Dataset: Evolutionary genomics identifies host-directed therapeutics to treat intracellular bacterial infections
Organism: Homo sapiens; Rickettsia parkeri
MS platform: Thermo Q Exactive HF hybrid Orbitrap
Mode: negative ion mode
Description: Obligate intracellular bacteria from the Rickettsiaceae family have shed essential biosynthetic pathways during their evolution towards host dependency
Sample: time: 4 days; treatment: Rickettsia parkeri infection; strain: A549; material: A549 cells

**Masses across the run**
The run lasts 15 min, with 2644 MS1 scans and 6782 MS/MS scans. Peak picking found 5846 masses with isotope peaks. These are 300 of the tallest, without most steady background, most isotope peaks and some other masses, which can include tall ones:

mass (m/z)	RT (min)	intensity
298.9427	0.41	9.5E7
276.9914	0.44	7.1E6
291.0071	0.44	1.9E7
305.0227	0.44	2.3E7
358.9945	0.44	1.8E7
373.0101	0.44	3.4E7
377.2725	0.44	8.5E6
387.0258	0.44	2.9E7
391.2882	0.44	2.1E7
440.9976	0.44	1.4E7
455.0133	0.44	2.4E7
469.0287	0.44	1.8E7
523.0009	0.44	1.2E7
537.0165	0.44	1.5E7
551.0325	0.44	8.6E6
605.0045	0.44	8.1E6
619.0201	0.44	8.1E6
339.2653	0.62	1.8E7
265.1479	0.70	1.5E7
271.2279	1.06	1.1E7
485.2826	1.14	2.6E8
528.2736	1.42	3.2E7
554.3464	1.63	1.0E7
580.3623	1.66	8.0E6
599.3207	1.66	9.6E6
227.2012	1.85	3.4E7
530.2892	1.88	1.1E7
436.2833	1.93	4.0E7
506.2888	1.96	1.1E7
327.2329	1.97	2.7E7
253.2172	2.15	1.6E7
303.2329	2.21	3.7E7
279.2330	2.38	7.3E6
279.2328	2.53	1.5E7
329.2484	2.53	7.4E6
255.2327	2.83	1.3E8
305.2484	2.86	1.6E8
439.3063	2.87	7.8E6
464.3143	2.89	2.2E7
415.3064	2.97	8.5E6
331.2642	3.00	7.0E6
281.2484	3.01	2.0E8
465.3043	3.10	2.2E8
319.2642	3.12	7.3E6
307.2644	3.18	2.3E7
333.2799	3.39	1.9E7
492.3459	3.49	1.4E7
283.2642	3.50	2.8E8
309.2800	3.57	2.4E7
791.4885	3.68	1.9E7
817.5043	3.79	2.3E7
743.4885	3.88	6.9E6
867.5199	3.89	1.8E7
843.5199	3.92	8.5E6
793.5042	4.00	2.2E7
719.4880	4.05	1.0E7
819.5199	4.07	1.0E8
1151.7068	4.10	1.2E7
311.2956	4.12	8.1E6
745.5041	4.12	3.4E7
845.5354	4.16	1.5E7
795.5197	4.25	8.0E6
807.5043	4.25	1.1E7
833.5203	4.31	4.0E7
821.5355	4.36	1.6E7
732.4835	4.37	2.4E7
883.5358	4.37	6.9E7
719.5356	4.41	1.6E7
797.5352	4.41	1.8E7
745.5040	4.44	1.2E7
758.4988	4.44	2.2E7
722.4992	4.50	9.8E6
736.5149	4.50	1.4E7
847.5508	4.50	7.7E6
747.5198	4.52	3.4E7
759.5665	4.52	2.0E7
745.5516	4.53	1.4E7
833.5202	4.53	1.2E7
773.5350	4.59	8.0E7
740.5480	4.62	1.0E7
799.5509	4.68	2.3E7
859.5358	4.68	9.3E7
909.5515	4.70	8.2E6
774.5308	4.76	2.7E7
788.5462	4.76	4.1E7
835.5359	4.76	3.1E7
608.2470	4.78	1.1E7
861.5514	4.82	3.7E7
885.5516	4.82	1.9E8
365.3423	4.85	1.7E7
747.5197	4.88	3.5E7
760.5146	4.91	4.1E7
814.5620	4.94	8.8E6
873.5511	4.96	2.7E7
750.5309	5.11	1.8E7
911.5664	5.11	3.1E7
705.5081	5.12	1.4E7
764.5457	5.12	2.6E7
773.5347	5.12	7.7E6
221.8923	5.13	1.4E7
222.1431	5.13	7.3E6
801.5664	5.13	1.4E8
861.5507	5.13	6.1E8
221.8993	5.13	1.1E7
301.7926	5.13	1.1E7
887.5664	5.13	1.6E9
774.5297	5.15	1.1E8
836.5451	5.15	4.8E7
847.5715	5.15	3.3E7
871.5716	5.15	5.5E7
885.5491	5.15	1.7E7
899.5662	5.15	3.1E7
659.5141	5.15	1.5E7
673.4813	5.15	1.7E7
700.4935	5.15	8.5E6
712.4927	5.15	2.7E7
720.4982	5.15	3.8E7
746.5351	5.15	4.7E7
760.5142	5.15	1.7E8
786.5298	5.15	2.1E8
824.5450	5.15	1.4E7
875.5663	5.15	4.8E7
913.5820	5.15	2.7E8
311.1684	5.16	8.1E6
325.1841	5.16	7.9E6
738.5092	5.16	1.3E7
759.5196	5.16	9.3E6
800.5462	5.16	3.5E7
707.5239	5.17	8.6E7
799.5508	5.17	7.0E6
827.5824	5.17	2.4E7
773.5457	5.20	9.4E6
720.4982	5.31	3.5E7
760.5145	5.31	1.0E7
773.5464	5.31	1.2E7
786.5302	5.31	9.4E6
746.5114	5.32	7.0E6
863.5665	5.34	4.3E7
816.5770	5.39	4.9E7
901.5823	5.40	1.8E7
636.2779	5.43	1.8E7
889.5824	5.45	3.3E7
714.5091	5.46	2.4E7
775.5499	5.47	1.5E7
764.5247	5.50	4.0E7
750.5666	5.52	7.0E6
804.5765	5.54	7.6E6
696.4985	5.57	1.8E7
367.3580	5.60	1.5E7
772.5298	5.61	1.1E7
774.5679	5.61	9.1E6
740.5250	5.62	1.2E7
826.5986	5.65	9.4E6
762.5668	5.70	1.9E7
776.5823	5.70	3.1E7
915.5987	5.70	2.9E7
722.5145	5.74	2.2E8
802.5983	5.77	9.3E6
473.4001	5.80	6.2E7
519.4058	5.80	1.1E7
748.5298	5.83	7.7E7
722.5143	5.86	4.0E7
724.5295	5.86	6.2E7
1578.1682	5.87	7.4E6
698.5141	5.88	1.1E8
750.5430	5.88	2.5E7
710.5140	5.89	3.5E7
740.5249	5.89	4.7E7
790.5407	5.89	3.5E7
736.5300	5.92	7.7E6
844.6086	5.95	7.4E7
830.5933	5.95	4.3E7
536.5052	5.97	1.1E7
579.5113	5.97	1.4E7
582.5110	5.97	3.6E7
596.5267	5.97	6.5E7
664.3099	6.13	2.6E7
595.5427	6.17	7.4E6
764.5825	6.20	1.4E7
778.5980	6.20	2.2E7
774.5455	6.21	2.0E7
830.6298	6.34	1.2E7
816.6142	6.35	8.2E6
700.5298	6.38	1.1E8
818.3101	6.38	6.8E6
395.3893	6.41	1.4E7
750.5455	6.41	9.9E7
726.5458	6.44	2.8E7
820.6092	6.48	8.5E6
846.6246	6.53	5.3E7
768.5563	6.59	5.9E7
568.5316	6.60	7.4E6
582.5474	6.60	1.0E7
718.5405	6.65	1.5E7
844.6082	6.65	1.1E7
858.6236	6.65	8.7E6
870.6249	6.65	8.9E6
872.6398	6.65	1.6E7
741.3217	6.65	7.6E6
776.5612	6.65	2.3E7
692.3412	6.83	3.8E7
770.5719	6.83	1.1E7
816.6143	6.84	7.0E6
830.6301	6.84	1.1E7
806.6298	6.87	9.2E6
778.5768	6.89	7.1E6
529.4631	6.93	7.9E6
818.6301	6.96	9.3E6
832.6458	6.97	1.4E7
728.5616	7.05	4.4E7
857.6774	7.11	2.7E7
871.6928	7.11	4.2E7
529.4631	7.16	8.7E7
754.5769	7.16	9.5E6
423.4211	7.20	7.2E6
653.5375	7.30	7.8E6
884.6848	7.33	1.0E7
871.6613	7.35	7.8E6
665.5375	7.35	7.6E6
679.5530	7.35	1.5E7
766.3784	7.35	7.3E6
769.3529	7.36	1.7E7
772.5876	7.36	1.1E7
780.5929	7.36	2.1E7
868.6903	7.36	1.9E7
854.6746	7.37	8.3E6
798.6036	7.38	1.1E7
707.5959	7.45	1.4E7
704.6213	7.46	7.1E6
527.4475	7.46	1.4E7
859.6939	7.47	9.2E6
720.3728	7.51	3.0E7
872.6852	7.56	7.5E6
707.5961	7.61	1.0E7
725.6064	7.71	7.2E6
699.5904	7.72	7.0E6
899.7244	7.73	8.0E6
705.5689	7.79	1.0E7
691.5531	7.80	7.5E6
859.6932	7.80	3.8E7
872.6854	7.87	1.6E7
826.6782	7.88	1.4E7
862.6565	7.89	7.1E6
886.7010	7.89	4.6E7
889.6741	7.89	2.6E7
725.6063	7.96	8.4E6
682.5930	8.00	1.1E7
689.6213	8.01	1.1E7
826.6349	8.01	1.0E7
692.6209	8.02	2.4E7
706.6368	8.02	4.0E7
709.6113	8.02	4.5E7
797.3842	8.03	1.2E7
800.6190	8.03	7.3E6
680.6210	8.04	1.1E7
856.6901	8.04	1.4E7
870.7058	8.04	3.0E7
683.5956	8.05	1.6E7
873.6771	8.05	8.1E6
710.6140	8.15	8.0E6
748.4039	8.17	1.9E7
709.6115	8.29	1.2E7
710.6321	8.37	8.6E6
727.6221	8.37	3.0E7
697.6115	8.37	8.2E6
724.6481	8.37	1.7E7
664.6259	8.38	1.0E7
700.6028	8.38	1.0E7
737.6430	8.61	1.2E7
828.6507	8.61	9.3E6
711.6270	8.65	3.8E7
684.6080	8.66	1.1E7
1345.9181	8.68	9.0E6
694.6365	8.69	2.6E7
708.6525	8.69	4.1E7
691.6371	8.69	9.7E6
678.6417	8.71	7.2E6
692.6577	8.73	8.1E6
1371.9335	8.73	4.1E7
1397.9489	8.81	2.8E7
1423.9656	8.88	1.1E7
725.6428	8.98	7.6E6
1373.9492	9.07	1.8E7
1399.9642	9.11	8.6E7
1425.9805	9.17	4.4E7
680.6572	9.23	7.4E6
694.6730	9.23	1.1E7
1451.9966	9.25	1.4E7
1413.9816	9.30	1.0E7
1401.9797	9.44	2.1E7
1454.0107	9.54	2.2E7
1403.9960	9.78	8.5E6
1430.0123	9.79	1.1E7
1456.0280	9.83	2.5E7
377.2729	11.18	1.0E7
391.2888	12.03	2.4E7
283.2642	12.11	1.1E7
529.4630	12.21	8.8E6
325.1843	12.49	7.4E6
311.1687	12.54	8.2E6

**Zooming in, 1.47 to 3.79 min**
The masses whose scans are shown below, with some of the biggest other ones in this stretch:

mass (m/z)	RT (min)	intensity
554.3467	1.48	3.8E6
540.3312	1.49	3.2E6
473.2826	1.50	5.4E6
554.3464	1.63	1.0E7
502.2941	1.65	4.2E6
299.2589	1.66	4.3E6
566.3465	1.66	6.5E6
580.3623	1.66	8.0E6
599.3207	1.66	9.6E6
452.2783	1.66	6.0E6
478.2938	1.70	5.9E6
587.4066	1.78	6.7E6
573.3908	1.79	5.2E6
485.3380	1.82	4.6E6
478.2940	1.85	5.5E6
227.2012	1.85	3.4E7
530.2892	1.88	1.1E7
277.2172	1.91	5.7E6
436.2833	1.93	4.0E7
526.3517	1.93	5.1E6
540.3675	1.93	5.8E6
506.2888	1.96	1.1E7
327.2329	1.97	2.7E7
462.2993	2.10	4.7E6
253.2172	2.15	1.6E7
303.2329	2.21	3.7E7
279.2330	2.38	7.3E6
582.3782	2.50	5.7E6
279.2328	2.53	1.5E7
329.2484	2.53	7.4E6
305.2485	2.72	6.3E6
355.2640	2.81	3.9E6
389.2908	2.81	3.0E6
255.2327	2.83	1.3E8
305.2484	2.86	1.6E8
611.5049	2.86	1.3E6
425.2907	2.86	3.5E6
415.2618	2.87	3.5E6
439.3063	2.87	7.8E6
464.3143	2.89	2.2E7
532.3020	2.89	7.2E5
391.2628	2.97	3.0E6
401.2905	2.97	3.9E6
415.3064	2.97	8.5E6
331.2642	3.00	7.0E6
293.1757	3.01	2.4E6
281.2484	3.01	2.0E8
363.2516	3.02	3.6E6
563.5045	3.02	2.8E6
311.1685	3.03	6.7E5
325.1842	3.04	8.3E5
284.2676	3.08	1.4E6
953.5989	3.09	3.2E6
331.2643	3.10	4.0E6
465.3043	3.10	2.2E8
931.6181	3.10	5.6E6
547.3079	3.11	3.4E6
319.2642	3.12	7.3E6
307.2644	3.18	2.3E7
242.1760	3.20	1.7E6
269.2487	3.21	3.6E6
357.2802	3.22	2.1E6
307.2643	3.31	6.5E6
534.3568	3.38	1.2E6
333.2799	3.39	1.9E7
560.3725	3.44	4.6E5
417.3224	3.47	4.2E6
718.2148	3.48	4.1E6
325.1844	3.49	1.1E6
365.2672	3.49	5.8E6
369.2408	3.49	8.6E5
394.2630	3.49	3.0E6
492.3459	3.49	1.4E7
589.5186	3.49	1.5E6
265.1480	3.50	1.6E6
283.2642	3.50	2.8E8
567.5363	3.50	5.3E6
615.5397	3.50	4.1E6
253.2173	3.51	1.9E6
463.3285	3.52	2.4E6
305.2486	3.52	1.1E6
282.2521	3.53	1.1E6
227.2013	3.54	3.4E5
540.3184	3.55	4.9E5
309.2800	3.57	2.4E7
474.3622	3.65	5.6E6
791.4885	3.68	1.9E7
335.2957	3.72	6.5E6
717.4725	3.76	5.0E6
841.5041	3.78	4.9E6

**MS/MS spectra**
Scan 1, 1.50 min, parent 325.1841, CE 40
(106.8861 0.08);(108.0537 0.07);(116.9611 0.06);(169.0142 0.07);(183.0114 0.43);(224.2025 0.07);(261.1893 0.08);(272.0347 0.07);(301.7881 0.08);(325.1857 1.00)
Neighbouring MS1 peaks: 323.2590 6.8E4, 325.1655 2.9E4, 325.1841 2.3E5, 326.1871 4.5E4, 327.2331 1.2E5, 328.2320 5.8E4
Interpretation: The ion is C18H29O3S-. A better scan would help confirm this.

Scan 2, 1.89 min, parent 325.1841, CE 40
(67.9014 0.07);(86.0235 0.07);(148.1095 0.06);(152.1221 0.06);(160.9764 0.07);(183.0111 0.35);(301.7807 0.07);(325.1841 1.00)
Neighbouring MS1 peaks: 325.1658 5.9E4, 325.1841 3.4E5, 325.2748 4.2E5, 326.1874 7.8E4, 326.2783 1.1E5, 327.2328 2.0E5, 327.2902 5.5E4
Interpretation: Likely formula C18H30O3S ([M-H]-, ion C18H29O3S-). A better scan would help confirm this. The spectrum may be mixed.
Fragment ions: 325.1841 C18H29O3S- (precursor); 183.0111 C8H7O3S- (C10H22 lost)

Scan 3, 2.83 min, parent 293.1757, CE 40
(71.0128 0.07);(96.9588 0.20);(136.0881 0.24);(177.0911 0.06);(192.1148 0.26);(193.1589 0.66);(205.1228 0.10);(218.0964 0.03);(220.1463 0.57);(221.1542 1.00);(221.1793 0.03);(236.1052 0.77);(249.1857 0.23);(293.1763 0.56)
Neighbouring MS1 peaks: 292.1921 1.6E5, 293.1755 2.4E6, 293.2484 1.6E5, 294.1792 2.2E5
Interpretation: The ion is best explained as C17H25O4-.
Fragment ions: 293.1763 C17H25O4- (precursor); 249.1857 C16H25O2- (CO2 lost); 236.1052 C13H16O4-•; 221.1542 C14H21O2- (C3H4O2 lost); 220.1463 C14H20O2-•; 205.1228 C13H17O2- (C4H8O2 lost); 193.1589 C13H21O- (C4H4O3 lost); 192.1148 C12H16O2-•; 177.0911 C11H13O2- (C6H12O2 lost)

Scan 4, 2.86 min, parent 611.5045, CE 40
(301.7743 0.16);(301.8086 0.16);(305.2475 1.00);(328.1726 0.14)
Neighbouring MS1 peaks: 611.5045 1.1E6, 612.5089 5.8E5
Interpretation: The ion is C40H67O4-.
Fragment ions: 305.2475 C20H33O2-

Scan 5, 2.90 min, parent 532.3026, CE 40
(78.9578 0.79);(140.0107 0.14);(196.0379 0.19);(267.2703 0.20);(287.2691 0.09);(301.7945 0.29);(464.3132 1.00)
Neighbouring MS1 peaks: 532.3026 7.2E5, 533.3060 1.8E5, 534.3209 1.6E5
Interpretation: Tentatively the lipid LPE O-18:1 (C23H48NO6P, [M-H+HCOONa]-). This ion alone may not settle the call.
Fragment ions: 464.3132 C23H47NO6P- (CHNaO2 lost)

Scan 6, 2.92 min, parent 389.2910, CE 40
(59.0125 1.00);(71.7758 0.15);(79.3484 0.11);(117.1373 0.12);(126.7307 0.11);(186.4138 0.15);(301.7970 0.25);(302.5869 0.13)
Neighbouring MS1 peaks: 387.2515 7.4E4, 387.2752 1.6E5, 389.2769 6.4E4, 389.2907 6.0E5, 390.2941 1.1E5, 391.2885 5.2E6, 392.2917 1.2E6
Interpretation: Best ion formula, uncertain: C21H41O6-. A better scan would help confirm this. Much of the strong signal is not assigned to this ion.

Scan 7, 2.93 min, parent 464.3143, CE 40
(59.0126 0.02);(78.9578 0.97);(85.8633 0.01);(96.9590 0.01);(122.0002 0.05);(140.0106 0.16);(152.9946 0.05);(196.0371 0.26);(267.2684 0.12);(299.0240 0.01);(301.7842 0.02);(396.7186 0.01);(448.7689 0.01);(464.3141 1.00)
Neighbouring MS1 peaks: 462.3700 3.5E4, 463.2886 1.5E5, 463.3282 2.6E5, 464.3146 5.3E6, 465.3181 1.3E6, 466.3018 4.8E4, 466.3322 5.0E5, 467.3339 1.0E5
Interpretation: Appears at about the same time as scan 5, and the two masses fit one molecule, C23H48NO6P, as [M-H+HCOONa]- there and [M-H]- here. So this ion is probably C23H47NO6P-.

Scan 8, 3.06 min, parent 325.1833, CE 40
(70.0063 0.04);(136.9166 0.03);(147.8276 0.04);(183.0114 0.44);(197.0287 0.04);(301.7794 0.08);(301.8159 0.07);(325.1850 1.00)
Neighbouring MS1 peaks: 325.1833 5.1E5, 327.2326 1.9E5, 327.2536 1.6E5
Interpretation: Best ion formula, uncertain: C18H29O3S-.
Fragment ions: 325.1850 C18H29O3S- (precursor); 183.0114 C8H7O3S- (C10H22 lost)
Possible structures for C18H30O3S [M-H]- (probability): 4-dodecan-3-ylbenzenesulfonic acid, CCCCCCCCCC(CC)c1ccc(S(=O)(=O)O)cc1 (15%); 4-dodecan-4-ylbenzenesulfonic acid, CCCCCCCCC(CCC)c1ccc(S(=O)(=O)O)cc1 (5%); Dodecylbenzenesulfonic acid, CCCCCCCCCCCCc1ccc(S(=O)(=O)O)cc1 (4%); 4-dodecan-6-ylbenzenesulfonic acid, CCCCCCC(CCCCC)c1ccc(S(=O)(=O)O)cc1 (3%); 4-dodecan-5-ylbenzenesulfonic acid, CCCCCCCC(CCCC)c1ccc(S(=O)(=O)O)cc1 (3%); something else (70%)

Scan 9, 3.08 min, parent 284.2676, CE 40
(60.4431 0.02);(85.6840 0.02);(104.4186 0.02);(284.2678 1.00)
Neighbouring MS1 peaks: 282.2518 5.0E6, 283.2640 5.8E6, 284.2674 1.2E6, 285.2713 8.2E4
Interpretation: Best ion formula, uncertain: C18H35O2-. The selected precursor is its M+1 isotope peak.

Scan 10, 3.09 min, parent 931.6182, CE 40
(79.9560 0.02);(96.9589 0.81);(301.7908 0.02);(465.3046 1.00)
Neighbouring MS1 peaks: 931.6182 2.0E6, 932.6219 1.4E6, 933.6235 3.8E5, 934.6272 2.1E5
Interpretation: The ion is C54H91O8S2-. This ion alone may not settle the call.
Fragment ions: 465.3046 C27H45O4S-

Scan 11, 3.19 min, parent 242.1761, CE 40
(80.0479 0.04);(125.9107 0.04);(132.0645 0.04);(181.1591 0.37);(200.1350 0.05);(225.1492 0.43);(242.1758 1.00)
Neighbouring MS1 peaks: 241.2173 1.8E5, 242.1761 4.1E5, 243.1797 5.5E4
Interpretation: The ion is C13H24NO3-. A better scan would help confirm this.
Fragment ions: 242.1758 C13H24NO3- (precursor); 225.1492 C13H21O3- (NH3 lost); 181.1591 C12H21O- (CH3NO2 lost)

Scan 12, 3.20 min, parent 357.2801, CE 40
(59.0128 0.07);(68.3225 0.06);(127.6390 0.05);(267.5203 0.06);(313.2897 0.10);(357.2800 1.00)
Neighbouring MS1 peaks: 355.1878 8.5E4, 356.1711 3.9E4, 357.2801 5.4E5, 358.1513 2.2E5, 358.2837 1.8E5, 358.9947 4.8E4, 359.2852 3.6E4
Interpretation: Tentatively the lipid FA 24:5 (C24H38O2, [M-H]-).

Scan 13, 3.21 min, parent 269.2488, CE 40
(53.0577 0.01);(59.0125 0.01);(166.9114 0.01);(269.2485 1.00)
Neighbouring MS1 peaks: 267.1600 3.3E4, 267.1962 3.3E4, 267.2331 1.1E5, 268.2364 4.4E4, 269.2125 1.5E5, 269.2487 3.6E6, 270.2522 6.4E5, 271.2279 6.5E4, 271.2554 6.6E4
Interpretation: Best ion formula, uncertain: C17H33O2-.

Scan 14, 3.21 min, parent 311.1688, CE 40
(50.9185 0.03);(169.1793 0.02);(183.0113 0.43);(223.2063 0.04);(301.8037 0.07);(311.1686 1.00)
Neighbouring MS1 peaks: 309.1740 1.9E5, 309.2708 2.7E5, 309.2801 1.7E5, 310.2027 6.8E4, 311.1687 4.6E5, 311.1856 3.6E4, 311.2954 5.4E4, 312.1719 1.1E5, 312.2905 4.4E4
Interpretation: Best ion formula, uncertain: C17H27O3S-.
Fragment ions: 311.1686 C17H27O3S- (precursor); 223.2063 C15H27O- (C2O2S lost); 183.0113 C8H7O3S- (C9H20 lost)
Possible structures for C17H28O3S [M-H]- (probability): 4-undecan-3-ylbenzenesulfonic acid, CCCCCCCCC(CC)c1ccc(S(=O)(=O)O)cc1 (6%); C11-LAS, CCCCCCC(CCCC)c1ccc(S(=O)(=O)O)cc1 (6%); 4-undecan-2-ylbenzenesulfonic acid, CCCCCCCCCC(C)c1ccc(S(=O)(=O)O)cc1 (6%); 4-undecan-4-ylbenzenesulfonic acid, CCCCCCCC(CCC)c1ccc(S(=O)(=O)O)cc1 (in silico) (3%); 4-undecan-6-ylbenzenesulfonic acid, CCCCCC(CCCCC)c1ccc(S(=O)(=O)O)cc1 (3%); something else (76%)

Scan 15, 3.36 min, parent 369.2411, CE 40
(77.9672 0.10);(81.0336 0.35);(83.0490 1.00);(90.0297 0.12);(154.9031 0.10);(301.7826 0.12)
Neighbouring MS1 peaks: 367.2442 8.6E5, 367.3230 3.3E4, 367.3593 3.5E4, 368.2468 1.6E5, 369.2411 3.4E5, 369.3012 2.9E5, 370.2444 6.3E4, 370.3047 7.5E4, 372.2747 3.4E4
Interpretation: No confident match or formula.

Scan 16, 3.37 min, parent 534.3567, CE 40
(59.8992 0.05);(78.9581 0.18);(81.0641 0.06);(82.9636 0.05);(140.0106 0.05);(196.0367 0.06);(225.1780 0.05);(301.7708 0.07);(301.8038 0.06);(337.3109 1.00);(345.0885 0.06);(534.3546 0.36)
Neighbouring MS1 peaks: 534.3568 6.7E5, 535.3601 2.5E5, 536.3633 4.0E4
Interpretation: lysophosphatidylethanolamine; LPE 22:1; C27H54NO7P; [M-H]-.
Fragment ions: 534.3546 C27H53NO7P- (precursor); 337.3109 C22H41O2- (C5H12NO5P lost); 78.9581 O3P-

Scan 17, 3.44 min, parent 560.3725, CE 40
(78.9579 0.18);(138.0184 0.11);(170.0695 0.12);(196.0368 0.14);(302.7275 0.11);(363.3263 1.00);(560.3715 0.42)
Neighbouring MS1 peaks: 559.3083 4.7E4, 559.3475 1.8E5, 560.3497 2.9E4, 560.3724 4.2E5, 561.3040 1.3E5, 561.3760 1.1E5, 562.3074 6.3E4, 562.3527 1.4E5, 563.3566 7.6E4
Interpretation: LPE 24:2, C29H56NO7P, [M-H]-; lysophosphatidylethanolamine by its class-specific fragments.
Fragment ions: 560.3715 C29H55NO7P- (precursor); 363.3263 C24H43O2- (C5H12NO5P lost); 196.0368 C5H11NO5P-

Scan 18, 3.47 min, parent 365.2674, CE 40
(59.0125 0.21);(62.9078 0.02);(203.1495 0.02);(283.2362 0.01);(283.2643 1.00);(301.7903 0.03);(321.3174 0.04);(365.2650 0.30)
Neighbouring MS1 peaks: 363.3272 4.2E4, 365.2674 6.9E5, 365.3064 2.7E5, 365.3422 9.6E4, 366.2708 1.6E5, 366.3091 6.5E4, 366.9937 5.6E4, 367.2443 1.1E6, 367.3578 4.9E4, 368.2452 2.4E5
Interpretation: Ranked ion formulas (unconfirmed): C20H36F3O2- 0.09.

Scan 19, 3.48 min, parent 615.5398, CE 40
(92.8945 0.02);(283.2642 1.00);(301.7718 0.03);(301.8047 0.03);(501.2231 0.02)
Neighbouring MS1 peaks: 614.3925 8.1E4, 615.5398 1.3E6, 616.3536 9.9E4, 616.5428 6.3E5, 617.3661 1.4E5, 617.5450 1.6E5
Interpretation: Ranked ion formulas (unconfirmed): C37H75O4S- 0.11.

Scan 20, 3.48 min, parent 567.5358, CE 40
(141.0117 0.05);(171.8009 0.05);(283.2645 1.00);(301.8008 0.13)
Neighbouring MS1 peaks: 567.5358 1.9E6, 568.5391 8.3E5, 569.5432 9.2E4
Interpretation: The ion is C36H71O4-.
Fragment ions: 283.2645 C18H35O2-

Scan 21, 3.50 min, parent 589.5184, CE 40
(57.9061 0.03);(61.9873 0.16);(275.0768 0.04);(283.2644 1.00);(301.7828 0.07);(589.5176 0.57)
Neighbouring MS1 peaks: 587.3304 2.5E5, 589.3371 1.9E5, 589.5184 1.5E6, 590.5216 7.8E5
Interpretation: The ion is C36H70NaO4-. This ion alone may not settle the call.
Fragment ions: 589.5176 C36H70NaO4- (precursor); 283.2644 C18H35O2-

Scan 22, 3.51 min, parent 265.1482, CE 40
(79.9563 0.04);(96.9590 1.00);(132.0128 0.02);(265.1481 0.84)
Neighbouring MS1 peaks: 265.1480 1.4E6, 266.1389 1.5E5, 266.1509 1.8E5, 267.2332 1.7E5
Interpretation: Best ion formula, uncertain: C12H25O4S-.
Fragment ions: 265.1481 C12H25O4S- (precursor); 96.9590 HO4S- (C12H24 lost)
Possible structures for C12H26O4S [M-H]- (probability): Dodecyl sulfate, CCCCCCCCCCCCOS(=O)(=O)O (27%); something else (73%)

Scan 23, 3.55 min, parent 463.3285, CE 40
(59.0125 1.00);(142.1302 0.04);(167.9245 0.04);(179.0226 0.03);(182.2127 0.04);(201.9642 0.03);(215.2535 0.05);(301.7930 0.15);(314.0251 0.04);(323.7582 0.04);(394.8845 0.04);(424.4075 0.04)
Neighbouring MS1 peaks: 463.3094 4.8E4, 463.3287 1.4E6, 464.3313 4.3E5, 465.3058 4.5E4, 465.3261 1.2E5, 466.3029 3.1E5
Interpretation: Best ion formula, uncertain: C24H47O8-. A better scan would help confirm this.

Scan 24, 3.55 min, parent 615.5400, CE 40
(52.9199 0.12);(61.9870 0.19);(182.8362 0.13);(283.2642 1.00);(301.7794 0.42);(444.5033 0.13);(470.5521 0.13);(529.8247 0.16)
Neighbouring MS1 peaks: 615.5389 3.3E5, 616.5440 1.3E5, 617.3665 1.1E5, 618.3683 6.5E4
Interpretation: Likely inorganic or metal-containing ion.

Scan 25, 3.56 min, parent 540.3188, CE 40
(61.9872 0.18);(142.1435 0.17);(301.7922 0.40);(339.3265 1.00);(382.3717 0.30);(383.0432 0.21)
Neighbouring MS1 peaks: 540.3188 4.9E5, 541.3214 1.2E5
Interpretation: Best ion formula, uncertain: C28H46NO9-.

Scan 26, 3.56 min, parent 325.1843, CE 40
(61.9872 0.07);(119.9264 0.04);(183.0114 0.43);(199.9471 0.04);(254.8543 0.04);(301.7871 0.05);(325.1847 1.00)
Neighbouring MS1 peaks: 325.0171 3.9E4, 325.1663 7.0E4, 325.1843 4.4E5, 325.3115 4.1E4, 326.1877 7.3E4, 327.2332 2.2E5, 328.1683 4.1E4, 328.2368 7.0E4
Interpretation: Best ion formula, uncertain: C18H29O3S-. A better scan would help confirm this.
Fragment ions: 325.1847 C18H29O3S- (precursor); 183.0114 C8H7O3S- (C10H22 lost)

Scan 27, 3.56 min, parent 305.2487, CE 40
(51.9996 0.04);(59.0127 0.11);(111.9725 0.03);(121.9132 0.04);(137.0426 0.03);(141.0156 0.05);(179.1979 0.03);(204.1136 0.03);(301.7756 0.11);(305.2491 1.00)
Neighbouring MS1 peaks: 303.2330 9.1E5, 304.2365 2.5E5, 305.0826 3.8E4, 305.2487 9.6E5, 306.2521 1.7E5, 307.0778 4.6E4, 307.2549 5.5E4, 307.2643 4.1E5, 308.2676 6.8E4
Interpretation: Best ion formula, uncertain: C20H33O2-.

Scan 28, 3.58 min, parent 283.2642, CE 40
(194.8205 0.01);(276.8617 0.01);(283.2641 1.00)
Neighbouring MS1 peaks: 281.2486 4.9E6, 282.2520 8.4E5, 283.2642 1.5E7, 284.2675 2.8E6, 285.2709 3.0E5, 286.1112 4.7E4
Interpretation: Best ion formula, uncertain: C18H35O2-. May be an in-source fragment.

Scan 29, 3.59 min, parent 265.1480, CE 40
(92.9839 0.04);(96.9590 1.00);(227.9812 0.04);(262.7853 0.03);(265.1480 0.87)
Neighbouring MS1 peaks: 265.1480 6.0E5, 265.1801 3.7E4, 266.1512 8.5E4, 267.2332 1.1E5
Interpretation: Best ion formula, uncertain: C12H25O4S-.
Fragment ions: 265.1480 C12H25O4S- (precursor); 96.9590 HO4S- (C12H24 lost)

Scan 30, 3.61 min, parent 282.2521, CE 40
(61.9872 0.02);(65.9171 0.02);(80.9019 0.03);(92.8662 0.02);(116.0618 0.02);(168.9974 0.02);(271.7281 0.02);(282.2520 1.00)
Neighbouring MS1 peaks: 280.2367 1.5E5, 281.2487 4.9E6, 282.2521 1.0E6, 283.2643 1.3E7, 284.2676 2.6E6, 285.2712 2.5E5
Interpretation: Best ion formula, uncertain: C18H33O2-. The selected precursor is its M+1 isotope peak.

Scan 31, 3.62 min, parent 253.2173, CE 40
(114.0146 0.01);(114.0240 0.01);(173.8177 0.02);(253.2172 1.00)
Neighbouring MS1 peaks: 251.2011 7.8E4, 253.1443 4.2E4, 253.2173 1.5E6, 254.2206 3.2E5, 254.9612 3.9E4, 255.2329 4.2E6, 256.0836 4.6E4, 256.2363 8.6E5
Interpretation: Best ion formula, uncertain: C16H29O2-. A better scan would help confirm this.

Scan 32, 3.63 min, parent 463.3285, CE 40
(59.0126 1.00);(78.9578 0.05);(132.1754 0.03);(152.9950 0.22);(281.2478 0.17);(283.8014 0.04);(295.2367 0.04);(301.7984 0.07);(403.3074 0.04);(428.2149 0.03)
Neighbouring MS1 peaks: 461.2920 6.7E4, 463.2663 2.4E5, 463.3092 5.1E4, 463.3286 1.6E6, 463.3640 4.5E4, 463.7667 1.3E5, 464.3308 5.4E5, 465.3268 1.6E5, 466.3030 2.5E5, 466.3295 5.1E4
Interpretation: Best ion formula, uncertain: C24H47O8-. A better scan would help confirm this.

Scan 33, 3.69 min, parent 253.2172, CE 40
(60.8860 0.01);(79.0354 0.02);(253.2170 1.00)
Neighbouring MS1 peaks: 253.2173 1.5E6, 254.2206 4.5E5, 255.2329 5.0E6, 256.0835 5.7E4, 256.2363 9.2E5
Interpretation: Best ion formula, uncertain: C16H29O2-. A better scan would help confirm this.

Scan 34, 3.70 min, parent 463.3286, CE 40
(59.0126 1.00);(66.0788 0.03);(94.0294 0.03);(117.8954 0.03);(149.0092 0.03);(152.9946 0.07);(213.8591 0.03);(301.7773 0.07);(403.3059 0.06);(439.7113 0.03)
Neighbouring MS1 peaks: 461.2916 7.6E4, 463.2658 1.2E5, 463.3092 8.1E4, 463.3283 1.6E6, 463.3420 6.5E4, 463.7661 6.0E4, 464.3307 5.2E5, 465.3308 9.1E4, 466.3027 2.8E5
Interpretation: Best ion formula, uncertain: C24H47O8-. A better scan would help confirm this.

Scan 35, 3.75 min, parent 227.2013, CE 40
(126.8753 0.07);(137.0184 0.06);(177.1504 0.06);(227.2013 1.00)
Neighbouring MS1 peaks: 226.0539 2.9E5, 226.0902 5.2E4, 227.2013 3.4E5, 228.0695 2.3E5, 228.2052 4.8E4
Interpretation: Best ion formula, uncertain: C14H27O2-. May be an in-source fragment.

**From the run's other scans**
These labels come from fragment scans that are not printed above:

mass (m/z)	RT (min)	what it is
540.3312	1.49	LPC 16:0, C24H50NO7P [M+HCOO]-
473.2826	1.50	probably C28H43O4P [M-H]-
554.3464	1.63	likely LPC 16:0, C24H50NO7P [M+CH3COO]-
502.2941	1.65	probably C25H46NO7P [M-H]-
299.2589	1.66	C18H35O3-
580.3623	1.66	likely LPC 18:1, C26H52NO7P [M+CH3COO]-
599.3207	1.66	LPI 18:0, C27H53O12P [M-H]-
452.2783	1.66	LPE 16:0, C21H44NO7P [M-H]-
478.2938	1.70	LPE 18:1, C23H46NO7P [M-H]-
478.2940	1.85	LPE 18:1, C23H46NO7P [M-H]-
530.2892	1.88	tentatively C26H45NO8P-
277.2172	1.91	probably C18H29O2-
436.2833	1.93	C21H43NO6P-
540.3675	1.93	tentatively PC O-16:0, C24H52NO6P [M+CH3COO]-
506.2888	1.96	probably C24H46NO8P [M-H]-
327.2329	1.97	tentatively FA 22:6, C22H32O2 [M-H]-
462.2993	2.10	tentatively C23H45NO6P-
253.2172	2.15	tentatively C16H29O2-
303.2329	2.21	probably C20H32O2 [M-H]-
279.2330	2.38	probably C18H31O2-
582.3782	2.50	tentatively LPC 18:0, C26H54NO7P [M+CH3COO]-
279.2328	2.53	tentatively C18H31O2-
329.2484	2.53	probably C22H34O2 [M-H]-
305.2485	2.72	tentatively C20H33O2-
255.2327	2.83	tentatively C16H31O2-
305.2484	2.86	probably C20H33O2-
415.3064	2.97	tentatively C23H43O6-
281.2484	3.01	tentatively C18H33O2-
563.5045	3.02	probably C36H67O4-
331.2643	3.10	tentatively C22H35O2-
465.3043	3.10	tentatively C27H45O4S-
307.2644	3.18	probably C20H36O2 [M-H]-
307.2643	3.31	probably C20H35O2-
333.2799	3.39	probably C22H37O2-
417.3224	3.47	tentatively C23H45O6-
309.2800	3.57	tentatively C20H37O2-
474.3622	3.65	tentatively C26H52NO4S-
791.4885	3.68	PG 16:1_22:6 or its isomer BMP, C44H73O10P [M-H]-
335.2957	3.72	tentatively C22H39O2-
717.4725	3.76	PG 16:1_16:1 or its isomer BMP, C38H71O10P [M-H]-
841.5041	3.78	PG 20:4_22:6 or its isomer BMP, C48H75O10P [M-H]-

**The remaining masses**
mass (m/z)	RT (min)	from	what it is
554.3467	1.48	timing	probably [M+CH3COO]- of the molecule that gives 540.3312 (LPC 16:0)
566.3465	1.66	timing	probably [M+HCOO]- of the molecule that gives 580.3623 (likely LPC 18:1)
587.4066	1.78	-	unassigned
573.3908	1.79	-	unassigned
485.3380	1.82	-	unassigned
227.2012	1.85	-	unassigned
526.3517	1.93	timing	probably [M+HCOO]- of the molecule that gives 540.3675 (tentatively PC O-16:0)
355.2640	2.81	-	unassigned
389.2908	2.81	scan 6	tentatively C21H41O6- (the spectrum may be mixed)
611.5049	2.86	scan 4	C40H67O4-
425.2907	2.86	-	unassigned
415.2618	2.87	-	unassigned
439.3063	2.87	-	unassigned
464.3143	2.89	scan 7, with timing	probably [M-H]- of the molecule that gives 532.3020 (tentatively LPE O-18:1)
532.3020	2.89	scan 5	tentatively LPE O-18:1, C23H48NO6P [M-H+HCOONa]-
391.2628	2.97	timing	probably [M+Cl]- of the molecule that gives 415.3064 (tentatively C21H40O4)
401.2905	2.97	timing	probably [M+HCOO]- of the molecule that gives 415.3064 (tentatively C21H40O4)
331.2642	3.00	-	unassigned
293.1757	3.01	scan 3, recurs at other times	C17H25O4- (perhaps background, or a peak's tail)
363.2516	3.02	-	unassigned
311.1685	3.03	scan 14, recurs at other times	tentatively C17H27O3S- (perhaps background, or a peak's tail)
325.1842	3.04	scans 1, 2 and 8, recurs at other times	probably C18H30O3S [M-H]- (the spectrum may be mixed) (perhaps background, or a peak's tail)
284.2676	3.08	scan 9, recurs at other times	perhaps an isotope peak of C18H35O2- (perhaps background, or a peak's tail)
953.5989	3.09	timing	probably [2M+Na-2H]- of the molecule that gives 465.3043 (tentatively C27H46O4S)
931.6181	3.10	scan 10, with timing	probably [2M-H]- of the molecule that gives 465.3043 (tentatively C27H46O4S)
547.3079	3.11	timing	probably [M-H+CH3COONa]- of the molecule that gives 465.3043 (tentatively C27H46O4S)
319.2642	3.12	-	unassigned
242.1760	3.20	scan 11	probably C13H24NO3-
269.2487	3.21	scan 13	tentatively C17H33O2-
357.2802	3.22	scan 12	tentatively FA 24:5, C24H38O2 [M-H]-
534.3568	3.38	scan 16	LPE 22:1, C27H54NO7P [M-H]-
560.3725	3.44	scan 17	LPE 24:2, C29H56NO7P [M-H]-
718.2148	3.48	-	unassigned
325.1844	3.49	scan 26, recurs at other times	tentatively C18H29O3S- (perhaps background, or a peak's tail)
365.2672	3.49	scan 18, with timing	probably [M-H+CH3COONa]- of the molecule that gives 283.2642 (tentatively C18H36O2)
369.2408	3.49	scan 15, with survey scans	probably an isotope peak of 367.2440
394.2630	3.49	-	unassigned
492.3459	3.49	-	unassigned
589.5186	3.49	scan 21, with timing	probably [2M+Na-2H]- of the molecule that gives 283.2642 (tentatively C18H36O2)
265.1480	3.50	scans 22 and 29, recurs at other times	tentatively C12H25O4S- (perhaps background, or a peak's tail)
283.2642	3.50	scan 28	tentatively C18H35O2-, which with 365.2672, 567.5363 and 589.5186 fits [M-H]- of C18H36O2
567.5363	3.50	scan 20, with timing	probably [2M-H]- of the molecule that gives 283.2642 (tentatively C18H36O2)
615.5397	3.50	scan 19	unassigned
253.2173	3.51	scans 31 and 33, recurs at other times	tentatively C16H29O2- (perhaps background, or a peak's tail)
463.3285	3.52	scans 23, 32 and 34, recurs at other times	tentatively C24H47O8- (perhaps background, or a peak's tail)
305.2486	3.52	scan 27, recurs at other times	tentatively C20H33O2- (perhaps background, or a peak's tail)
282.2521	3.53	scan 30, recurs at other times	perhaps an isotope peak of C18H33O2- (perhaps background, or a peak's tail)
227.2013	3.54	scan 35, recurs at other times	tentatively C14H27O2- (perhaps background, or a peak's tail)
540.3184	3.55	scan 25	tentatively C28H46NO9-

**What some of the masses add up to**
- At 1.49 min, 2 masses probably come from one molecule, LPC 16:0 (C24H50NO7P): 540.3312 [M+HCOO]- and 554.3467 [M+CH3COO]-.
- At 1.66 min, 2 masses probably come from one molecule, likely LPC 18:1 (C26H52NO7P): 580.3623 [M+CH3COO]- and 566.3465 [M+HCOO]-.
- At 1.93 min, 2 masses probably come from one molecule, tentatively PC O-16:0 (C24H52NO6P): 540.3675 [M+CH3COO]- and 526.3517 [M+HCOO]-.
- At 2.89 min, 2 masses probably come from one molecule, tentatively LPE O-18:1 (C23H48NO6P): 532.3020 [M-H+HCOONa]- and 464.3143 [M-H]-.
- At 2.97 min, 3 masses probably come from one molecule, C21H40O4: 415.3064 [M+CH3COO]-, 401.2905 [M+HCOO]- and 391.2628 [M+Cl]-.
- At 3.10 min, 4 masses probably come from one molecule, C27H46O4S: 465.3043 [M-H]-, 547.3079 [M-H+CH3COONa]-, 931.6181 [2M-H]- and 953.5989 [2M+Na-2H]-.
- At 3.50 min, 4 masses probably come from one molecule, C18H36O2: 283.2642 [M-H]-, 365.2672 [M-H+CH3COONa]-, 567.5363 [2M-H]- and 589.5186 [2M+Na-2H]-.